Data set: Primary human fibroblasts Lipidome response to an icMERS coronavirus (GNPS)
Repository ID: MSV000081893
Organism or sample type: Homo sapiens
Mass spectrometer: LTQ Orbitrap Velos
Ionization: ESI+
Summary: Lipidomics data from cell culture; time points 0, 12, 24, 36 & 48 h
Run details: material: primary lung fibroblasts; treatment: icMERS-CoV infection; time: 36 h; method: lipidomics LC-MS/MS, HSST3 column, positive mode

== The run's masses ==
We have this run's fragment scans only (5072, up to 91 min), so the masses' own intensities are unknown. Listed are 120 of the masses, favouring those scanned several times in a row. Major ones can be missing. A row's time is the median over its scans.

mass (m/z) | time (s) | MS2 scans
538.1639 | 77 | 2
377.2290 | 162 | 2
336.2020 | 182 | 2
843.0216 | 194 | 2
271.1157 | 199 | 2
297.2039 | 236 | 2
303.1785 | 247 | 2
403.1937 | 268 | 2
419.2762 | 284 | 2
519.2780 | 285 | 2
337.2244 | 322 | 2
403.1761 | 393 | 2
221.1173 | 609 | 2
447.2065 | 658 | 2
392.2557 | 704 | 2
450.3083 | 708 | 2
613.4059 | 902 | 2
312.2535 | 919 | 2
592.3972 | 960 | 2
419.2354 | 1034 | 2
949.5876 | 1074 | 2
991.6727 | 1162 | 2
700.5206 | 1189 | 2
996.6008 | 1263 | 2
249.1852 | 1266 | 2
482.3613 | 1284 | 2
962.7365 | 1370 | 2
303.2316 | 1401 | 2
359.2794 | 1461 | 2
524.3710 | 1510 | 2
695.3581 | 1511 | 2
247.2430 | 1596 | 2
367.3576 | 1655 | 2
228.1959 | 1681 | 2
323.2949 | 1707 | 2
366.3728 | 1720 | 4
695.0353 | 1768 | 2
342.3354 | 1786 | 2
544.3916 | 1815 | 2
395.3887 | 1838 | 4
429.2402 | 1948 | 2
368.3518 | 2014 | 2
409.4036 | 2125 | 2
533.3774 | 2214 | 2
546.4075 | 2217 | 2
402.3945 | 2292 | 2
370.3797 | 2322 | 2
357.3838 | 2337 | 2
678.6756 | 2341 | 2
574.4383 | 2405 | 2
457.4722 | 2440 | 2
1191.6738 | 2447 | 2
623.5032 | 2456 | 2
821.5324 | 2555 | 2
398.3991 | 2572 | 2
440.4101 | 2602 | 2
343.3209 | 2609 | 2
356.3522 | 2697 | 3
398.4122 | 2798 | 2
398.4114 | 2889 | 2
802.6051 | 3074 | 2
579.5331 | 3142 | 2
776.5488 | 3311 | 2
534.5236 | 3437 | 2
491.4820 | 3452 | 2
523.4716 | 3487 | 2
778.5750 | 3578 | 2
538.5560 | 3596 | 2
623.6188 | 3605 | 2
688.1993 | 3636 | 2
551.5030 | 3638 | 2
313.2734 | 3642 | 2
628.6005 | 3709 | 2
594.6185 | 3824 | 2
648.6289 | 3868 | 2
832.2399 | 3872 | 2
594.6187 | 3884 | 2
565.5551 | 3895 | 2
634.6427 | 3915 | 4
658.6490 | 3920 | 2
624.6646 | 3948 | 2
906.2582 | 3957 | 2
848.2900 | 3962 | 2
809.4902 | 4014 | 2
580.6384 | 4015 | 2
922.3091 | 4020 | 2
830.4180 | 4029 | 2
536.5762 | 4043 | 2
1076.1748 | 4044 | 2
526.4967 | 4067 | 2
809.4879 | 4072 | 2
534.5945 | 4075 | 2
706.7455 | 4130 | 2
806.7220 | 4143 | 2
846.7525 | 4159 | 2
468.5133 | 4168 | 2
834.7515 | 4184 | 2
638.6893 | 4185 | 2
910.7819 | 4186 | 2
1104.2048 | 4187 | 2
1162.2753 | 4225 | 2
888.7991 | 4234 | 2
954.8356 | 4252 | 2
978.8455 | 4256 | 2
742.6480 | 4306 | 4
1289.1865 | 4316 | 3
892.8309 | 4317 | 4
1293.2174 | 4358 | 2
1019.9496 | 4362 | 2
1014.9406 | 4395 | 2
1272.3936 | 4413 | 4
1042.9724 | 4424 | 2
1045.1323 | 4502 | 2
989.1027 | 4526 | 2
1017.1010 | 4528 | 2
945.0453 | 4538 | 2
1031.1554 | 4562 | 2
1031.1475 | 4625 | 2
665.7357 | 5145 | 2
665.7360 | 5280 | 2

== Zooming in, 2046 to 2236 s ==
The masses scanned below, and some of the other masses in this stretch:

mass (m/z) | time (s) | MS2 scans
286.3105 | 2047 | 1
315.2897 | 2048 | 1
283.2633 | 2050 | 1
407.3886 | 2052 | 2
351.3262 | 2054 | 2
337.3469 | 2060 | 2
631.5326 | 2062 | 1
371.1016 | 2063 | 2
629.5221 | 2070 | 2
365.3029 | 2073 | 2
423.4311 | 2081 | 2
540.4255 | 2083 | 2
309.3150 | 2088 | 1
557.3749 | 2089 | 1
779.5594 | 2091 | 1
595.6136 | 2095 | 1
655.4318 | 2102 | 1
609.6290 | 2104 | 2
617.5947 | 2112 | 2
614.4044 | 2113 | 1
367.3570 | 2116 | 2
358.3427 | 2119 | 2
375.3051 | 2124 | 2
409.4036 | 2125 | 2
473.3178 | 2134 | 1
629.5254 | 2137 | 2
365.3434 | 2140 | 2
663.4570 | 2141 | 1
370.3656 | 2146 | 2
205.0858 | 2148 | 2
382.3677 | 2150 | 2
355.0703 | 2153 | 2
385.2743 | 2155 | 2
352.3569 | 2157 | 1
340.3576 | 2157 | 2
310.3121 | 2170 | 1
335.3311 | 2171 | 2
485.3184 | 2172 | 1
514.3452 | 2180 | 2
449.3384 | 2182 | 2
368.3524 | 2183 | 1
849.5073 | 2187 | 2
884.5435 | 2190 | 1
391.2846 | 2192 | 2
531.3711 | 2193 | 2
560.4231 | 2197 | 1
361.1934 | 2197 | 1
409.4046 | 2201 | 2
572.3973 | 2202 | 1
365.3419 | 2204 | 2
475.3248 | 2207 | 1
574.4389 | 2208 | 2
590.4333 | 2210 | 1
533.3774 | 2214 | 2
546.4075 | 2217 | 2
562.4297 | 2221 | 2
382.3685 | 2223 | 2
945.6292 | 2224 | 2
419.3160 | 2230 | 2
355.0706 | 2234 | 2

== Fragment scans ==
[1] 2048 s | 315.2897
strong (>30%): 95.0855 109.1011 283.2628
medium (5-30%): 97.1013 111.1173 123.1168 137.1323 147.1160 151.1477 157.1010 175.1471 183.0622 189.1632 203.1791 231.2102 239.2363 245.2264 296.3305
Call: Likely formula C19H38O3 ([M+H]+, ion C19H39O3+). Confidence 0.93.
Peak formulas, by exact mass: 95.0855 C7H11+; 97.1013 C7H13+; 109.1011 C8H13+; 111.1173 C8H15+; 123.1168 C9H15+; 137.1323 C10H17+; 147.1160 C11H15+; 151.1477 C11H19+; 231.2102 C17H27+; 239.2363 C16H31O+ (C3H8O2 lost); 245.2264 C18H29+; 283.2628 C18H35O2+ (CH4O lost)
Ranked candidates for C19H38O3 [M+H]+: 22% 2-methoxyethyl hexadecanoate, CCCCCCCCCCCCCCCC(=O)OCCOC; 78% none of these

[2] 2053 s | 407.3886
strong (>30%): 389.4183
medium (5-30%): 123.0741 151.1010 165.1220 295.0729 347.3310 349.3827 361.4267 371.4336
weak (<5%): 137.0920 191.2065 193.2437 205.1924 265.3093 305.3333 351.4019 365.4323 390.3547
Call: Ion formula C27H51O2+; adduct and structure open. A better scan would help confirm this. Some main peaks are unassigned, so the spectrum may be mixed.

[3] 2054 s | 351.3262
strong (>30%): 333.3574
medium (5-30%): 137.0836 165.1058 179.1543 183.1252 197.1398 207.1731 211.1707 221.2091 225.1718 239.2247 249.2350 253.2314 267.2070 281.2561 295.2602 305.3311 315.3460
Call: Ion formula C23H43O2+; adduct and structure open. A better scan would help confirm this. Some main peaks are unassigned, so the spectrum may be mixed.

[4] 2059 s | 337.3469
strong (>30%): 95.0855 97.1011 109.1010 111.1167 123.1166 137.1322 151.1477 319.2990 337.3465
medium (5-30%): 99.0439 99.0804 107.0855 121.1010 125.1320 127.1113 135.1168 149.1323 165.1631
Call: Likely formula C23H44O ([M+H]+, ion C23H45O+). Confidence 0.96.
Peak formulas, by exact mass: 95.0855 C7H11+; 97.1011 C7H13+; 99.0804 C6H11O+; 107.0855 C8H11+; 109.1010 C8H13+; 111.1167 C8H15+; 121.1010 C9H13+; 123.1166 C9H15+; 125.1320 C9H17+; 127.1113 C8H15O+; 135.1168 C10H15+; 137.1322 C10H17+; 149.1323 C11H17+; 151.1477 C11H19+ (C12H26O lost); 165.1631 C12H21+ (C11H24O lost); 337.3465 precursor
Ranked candidates for C23H44O [M+H]+: 9% tricos-14-en-6-one, CCCCCCCCC=CCCCCCCCC(=O)CCCCC; 4% tricos-14-en-2-one, CCCCCCCCC=CCCCCCCCCCCCC(C)=O; 87% none of these

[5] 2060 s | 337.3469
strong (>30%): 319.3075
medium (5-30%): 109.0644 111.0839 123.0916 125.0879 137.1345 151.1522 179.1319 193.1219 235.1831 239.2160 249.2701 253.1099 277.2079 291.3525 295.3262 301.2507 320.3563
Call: Ion formula probably C23H45O+. A better scan would help confirm this. Some main peaks are unassigned, so the spectrum may be mixed.

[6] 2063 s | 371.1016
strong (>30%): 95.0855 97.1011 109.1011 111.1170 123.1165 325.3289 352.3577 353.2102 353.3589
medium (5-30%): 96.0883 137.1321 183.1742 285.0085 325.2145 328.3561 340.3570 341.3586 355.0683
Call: Small ions: 137.1321 C10H17+, 123.1165 C9H15+, 111.1170 C8H15+, 109.1011 C8H13+, 97.1011 C7H13+, 95.0855 C7H11+.

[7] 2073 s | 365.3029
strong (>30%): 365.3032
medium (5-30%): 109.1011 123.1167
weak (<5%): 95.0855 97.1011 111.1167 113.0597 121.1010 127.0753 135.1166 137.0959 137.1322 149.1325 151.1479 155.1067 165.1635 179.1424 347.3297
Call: Ion formula C23H41O3+; adduct and structure open. Confidence 0.98.
Peak formulas, by exact mass: 95.0855 C7H11+; 97.1011 C7H13+; 109.1011 C8H13+; 111.1167 C8H15+; 113.0597 C6H9O2+; 121.1010 C9H13+; 123.1167 C9H15+; 127.0753 C7H11O2+; 135.1166 C10H15+; 137.0959 C9H13O+; 137.1322 C10H17+; 149.1325 C11H17+; 151.1479 C11H19+; 155.1067 C9H15O2+; 165.1635 C12H21+; 179.1424 C12H19O+ (C11H22O2 lost); 365.3032 precursor

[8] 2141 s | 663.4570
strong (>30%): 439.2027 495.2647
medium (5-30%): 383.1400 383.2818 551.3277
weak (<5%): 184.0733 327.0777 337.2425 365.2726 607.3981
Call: Likely Tris(2,4-di-tert-butylphenyl)phosphate, CC(C)(C)c1ccc(OP(=O)(Oc2ccc(C(C)(C)C)cc2C(C)(C)C)Oc2ccc(C(C)(C)C)cc2C(C)(C)C)c(C(C)(C)C)c1 or a close isomer (C42H63O4P, [M+H]+). Confidence 0.83. Class: Organic phosphoric acids and derivatives.
Peak formulas, by exact mass: 383.1400 C22H24O4P+; 439.2027 C26H32O4P+; 495.2647 C30H40O4P+ (C12H24 lost); 551.3277 C34H48O4P+ (C8H16 lost)
Ranked candidates for C42H63O4P [M+H]+: 43% Tris(2,4-di-tert-butylphenyl)phosphate, CC(C)(C)c1ccc(OP(=O)(Oc2ccc(C(C)(C)C)cc2C(C)(C)C)Oc2ccc(C(C)(C)C)cc2C(C)(C)C)c(C(C)(C)C)c1; 3% tris(3,5-ditert-butylphenyl) phosphate, CC(C)(C)c1cc(OP(=O)(Oc2cc(C(C)(C)C)cc(C(C)(C)C)c2)Oc2cc(C(C)(C)C)cc(C(C)(C)C)c2)cc(C(C)(C)C)c1; 54% none of these

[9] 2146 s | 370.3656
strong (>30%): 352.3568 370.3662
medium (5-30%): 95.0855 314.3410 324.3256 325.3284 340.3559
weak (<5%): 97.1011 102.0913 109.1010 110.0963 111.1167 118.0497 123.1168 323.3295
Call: Precursor loses H2O to 352.3568. Formula candidates: C23H48NO2+ 0.90. Top candidate: [M+H]+ of C23H47NO2. Under C23H48NO2+: assigned ions: 352.3568 C23H46NO+, 340.3559 C22H46NO+, 324.3256 C21H42NO+, 314.3410 C20H44NO+, 109.1010 C8H13+, 97.1011 C7H13+, 95.0855 C7H11+.

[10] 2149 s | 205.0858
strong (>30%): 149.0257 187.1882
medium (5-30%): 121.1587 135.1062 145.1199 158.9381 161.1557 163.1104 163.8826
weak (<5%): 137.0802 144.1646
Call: Ion formula C12H13O3+; adduct and structure open. A better scan would help confirm this. Some main peaks are unassigned, so the spectrum may be mixed.

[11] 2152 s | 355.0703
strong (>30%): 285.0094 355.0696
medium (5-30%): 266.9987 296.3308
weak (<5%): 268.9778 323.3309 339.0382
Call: Likely siloxane background ion. Confidence 0.95.

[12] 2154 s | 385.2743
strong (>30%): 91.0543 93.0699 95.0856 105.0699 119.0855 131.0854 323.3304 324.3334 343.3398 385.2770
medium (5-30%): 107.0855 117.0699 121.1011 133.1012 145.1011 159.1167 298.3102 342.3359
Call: Small ions: 159.1167 C12H15+, 145.1011 C11H13+, 133.1012 C10H13+, 131.0854 C10H11+, 121.1011 C9H13+, 119.0855 C9H11+, 117.0699 C9H9+, 107.0855 C8H11+, 105.0699 C8H9+, 95.0856 C7H11+, 93.0699 C7H9+, 91.0543 C7H7+.

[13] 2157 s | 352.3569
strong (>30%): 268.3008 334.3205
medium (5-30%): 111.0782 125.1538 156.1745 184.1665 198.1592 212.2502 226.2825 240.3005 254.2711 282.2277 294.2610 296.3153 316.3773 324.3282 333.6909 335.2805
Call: Ion formula probably C23H46NO+.

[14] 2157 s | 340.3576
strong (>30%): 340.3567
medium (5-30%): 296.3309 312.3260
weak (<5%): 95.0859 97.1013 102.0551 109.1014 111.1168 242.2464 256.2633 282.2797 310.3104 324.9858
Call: Ion formula C22H46NO+; adduct and structure open. Confidence 0.98.
Peak formulas, by exact mass: 95.0859 C7H11+; 97.1013 C7H13+; 109.1014 C8H13+; 111.1168 C8H15+; 242.2464 C15H32NO+ (C7H14 lost); 256.2633 C16H34NO+ (C6H12 lost); 282.2797 C18H36NO+ (C4H10 lost); 296.3309 C20H42N+ (C2H4O lost); 310.3104 C20H40NO+ (C2H6 lost); 312.3260 C20H42NO+ (C2H4 lost); 340.3567 precursor

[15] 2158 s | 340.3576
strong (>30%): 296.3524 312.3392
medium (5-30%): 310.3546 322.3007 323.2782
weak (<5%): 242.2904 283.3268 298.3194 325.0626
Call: Ion formula probably C22H46NO+. Confidence 0.64.

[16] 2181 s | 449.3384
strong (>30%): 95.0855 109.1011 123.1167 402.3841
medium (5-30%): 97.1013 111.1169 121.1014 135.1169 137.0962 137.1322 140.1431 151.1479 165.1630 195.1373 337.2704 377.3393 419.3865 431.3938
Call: Small ions: 165.1630 C12H21+, 151.1479 C11H19+, 140.1431 C9H18N+, 137.1322 C10H17+, 135.1169 C10H15+, 123.1167 C9H15+, 121.1014 C9H13+, 111.1169 C8H15+, 109.1011 C8H13+, 97.1013 C7H13+, 95.0855 C7H11+.

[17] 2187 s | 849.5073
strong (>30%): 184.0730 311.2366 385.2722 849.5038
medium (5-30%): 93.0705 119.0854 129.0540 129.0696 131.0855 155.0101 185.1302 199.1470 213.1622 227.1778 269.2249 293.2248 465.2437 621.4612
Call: Small ions: 131.0855 C10H11+, 129.0696 C10H9+, 119.0854 C9H11+, 93.0705 C7H9+.

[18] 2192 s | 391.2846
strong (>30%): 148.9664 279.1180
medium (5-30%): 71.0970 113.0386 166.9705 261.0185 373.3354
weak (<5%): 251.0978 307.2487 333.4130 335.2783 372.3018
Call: Ion formula C24H39O4+; adduct and structure open. A better scan would help confirm this. Some main peaks are unassigned, so the spectrum may be mixed.

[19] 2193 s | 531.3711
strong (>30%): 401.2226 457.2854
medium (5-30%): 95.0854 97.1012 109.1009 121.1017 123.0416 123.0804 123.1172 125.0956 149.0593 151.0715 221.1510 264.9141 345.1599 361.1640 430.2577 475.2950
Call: Small ions: 123.1172 C9H15+, 121.1017 C9H13+, 109.1009 C8H13+, 97.1012 C7H13+, 95.0854 C7H11+.

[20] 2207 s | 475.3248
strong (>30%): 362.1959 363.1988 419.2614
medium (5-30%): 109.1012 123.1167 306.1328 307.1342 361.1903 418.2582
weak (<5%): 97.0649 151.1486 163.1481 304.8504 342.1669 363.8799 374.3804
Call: Precursor loses C4H8 to 419.2614. Small ions: 123.1167 C9H15+, 109.1012 C8H13+.

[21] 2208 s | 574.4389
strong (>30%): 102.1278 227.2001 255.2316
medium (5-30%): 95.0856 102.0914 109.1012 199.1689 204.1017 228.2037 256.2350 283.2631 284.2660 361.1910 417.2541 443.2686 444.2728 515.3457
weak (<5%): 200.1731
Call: Small ions: 109.1012 C8H13+, 102.1278 C6H16N+, 95.0856 C7H11+.

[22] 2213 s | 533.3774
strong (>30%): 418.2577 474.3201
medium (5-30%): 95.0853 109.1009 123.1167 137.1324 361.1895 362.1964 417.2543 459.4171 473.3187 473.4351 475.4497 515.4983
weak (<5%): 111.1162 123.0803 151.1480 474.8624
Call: Small ions: 137.1324 C10H17+, 123.1167 C9H15+, 109.1009 C8H13+, 95.0853 C7H11+.

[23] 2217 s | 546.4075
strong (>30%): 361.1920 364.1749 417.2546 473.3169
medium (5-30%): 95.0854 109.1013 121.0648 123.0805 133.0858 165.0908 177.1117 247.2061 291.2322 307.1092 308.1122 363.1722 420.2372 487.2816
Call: Small ions: 109.1013 C8H13+, 95.0854 C7H11+.

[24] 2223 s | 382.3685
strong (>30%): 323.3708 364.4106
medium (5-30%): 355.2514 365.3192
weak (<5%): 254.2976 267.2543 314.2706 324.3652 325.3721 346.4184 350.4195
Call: Ion formula probably C24H48NO2+. A better scan would help confirm this. Some main peaks are unassigned, so the spectrum may be mixed.

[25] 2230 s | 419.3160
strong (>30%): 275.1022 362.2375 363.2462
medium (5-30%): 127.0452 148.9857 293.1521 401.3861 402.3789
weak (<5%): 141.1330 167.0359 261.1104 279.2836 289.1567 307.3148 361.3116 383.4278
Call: Ion formula probably C26H43O4+. A better scan would help confirm this. Some main peaks are unassigned, so the spectrum may be mixed.

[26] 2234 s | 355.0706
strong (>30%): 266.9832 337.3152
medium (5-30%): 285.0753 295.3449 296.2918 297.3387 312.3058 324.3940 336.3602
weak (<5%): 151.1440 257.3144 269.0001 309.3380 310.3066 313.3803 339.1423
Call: Likely siloxane background ion. A better scan would help confirm this. Confidence 0.93.

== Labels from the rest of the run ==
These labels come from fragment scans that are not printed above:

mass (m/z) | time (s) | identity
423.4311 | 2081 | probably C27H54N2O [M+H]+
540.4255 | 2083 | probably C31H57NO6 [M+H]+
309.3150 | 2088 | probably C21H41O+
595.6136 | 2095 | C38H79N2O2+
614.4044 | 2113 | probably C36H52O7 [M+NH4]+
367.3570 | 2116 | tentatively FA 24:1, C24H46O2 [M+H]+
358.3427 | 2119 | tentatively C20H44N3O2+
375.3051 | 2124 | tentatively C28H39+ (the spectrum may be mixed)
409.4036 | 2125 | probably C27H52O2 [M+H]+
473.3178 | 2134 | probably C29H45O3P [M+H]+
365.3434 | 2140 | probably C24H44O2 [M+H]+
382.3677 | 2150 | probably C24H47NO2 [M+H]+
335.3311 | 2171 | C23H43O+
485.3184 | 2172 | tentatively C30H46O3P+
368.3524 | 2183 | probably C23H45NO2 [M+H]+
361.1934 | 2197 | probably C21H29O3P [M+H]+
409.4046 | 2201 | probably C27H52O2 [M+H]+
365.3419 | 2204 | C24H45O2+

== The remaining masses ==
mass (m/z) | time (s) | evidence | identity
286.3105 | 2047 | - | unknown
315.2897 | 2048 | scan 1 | probably C19H38O3 [M+H]+
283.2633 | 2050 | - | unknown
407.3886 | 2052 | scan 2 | probably C27H51O2+ (the spectrum may be mixed)
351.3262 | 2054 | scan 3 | probably C23H43O2+ (the spectrum may be mixed)
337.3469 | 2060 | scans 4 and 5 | probably C23H44O [M+H]+
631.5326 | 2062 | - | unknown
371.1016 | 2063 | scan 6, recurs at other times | unknown (perhaps background, or a peak's tail)
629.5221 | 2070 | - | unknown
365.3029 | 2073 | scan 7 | C23H41O3+
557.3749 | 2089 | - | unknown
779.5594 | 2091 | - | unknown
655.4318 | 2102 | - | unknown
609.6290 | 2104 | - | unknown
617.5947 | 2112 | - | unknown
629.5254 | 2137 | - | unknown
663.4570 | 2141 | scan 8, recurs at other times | likely Tris(2,4-di-tert-butylphenyl)phosphate or an isomer, C42H63O4P [M+H]+, usually a lab contaminant (perhaps background, or a peak's tail)
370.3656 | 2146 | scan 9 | unknown
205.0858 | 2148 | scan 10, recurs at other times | probably C12H13O3+ (the spectrum may be mixed) (perhaps background, or a peak's tail)
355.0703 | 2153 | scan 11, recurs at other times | probably a siloxane background ion (perhaps background, or a peak's tail)
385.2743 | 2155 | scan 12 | unknown
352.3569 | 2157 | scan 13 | tentatively C23H46NO+
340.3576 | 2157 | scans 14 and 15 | C22H46NO+
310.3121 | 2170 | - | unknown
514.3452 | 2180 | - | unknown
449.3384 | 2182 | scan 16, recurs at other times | unknown (perhaps background, or a peak's tail)
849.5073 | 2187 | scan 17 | unknown
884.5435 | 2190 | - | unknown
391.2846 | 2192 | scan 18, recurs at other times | probably C24H39O4+ (the spectrum may be mixed) (perhaps background, or a peak's tail)
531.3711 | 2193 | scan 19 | unknown
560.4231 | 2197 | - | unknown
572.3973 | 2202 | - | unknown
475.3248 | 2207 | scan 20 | unknown
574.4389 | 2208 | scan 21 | unknown
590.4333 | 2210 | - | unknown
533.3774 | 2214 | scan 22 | unknown
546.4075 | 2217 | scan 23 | unknown
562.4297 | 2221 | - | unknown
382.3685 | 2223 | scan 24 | tentatively C24H48NO2+ (the spectrum may be mixed)
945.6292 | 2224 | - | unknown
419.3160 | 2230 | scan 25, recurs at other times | tentatively C26H43O4+ (the spectrum may be mixed) (perhaps background, or a peak's tail)
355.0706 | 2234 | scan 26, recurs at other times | probably a siloxane background ion (perhaps background, or a peak's tail)